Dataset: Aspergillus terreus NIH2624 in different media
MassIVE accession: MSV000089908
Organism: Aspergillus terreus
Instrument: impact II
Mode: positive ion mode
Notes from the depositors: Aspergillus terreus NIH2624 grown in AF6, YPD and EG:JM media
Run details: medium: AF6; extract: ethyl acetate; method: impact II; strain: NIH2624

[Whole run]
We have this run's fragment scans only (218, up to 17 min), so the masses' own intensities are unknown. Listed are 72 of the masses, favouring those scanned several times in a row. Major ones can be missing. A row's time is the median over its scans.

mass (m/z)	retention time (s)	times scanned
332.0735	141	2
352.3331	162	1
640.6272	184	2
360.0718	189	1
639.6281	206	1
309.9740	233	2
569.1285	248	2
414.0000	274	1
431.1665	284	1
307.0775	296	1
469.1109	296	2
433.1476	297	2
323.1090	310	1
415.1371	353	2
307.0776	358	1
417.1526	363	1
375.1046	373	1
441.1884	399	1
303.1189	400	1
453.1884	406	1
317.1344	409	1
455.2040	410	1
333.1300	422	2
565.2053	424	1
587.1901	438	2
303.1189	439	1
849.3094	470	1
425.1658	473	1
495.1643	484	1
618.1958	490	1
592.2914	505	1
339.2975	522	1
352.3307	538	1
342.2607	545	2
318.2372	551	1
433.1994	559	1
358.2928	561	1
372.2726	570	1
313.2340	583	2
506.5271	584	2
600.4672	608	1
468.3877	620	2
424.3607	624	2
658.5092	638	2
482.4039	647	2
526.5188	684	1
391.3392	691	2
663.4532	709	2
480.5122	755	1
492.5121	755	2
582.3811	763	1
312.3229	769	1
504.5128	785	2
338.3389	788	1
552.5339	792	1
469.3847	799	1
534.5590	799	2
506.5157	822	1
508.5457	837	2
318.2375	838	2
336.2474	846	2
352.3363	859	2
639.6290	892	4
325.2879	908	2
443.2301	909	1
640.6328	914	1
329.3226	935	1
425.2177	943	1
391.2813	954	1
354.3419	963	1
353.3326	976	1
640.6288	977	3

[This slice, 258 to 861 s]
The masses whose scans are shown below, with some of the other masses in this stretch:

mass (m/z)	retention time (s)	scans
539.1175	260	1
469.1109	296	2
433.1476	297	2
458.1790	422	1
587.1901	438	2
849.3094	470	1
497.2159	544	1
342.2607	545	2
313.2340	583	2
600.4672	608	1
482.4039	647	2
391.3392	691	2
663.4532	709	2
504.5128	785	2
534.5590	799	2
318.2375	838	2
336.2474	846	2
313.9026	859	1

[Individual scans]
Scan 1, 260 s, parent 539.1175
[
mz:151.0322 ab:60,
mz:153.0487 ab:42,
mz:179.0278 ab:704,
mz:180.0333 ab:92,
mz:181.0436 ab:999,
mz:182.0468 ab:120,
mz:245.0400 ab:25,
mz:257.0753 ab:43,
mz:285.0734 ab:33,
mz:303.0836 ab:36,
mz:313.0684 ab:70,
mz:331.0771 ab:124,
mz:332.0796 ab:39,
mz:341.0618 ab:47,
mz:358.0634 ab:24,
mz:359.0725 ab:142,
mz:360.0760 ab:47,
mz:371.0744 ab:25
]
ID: Ion formula probably C21H27N6O5S3+.
Peaks:
  359.0725 C14H19N2O5S2+
  313.0684 C13H17N2O3S2+
  181.0436 C8H9N2OS+
  179.0278 C8H7N2OS+
  153.0487 C7H9N2S+
  151.0322 C7H7N2S+

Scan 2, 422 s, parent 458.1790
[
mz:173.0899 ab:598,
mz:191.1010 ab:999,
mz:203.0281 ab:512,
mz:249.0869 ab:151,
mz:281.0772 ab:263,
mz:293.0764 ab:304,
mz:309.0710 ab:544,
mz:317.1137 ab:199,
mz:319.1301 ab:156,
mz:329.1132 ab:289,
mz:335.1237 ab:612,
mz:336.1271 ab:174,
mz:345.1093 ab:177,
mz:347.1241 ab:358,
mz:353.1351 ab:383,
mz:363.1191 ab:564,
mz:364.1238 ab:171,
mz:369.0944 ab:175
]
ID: Ion formula C24H28NO8+; adduct and structure open. Much of the strong signal is not assigned to this ion.

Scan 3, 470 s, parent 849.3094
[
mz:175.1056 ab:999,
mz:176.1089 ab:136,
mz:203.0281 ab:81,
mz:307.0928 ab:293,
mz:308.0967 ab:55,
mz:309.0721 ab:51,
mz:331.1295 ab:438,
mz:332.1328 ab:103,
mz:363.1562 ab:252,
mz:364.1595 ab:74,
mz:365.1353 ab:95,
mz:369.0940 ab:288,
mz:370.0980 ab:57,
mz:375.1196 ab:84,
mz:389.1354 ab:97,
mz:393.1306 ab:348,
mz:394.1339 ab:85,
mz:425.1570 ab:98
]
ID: Ion formula probably C48H49O14+. This ion alone may not settle the call. Much of the strong signal is not assigned to this ion.

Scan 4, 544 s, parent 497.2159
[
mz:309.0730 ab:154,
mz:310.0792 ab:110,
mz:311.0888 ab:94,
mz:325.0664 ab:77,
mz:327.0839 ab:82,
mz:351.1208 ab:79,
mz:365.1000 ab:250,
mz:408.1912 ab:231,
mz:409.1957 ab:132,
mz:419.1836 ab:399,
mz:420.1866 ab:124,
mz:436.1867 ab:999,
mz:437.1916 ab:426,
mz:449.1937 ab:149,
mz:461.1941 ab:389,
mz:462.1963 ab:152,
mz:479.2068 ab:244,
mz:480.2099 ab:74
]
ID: Ion formula probably C28H33O8+.

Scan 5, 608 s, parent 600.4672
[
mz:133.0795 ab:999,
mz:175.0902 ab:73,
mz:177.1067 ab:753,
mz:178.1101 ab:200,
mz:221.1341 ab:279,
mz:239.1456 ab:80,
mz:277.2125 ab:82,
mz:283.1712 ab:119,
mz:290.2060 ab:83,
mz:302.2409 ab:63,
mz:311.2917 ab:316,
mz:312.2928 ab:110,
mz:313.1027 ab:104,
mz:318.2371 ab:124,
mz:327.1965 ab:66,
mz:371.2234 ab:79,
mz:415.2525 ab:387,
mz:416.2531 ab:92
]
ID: Ion formula probably C30H66NO10+. Much of the strong signal is not assigned to this ion.

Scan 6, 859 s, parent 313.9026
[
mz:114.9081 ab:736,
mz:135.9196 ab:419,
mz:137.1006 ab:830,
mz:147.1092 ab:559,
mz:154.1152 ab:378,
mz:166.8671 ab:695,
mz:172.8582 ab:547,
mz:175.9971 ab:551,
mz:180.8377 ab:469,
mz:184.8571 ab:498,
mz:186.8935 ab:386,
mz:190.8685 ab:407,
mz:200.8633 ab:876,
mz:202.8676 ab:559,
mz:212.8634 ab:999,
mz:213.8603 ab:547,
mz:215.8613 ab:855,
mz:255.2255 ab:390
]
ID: Likely inorganic or metal-containing ion.

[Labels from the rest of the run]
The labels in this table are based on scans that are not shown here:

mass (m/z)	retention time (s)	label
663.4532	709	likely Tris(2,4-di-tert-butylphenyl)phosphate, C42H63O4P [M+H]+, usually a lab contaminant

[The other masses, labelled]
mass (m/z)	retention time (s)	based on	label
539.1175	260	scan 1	tentatively C21H27N6O5S3+
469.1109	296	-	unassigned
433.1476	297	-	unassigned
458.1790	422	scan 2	probably C24H28NO8+ (the spectrum may be mixed)
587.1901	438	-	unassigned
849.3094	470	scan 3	tentatively C48H49O14+ (the spectrum may be mixed)
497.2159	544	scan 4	tentatively C28H33O8+
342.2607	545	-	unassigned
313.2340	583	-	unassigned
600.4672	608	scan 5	tentatively C30H66NO10+ (the spectrum may be mixed)
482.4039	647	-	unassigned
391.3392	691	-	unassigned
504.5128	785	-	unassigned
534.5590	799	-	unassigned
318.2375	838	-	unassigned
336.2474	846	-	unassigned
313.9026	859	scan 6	probably an inorganic or metal-containing ion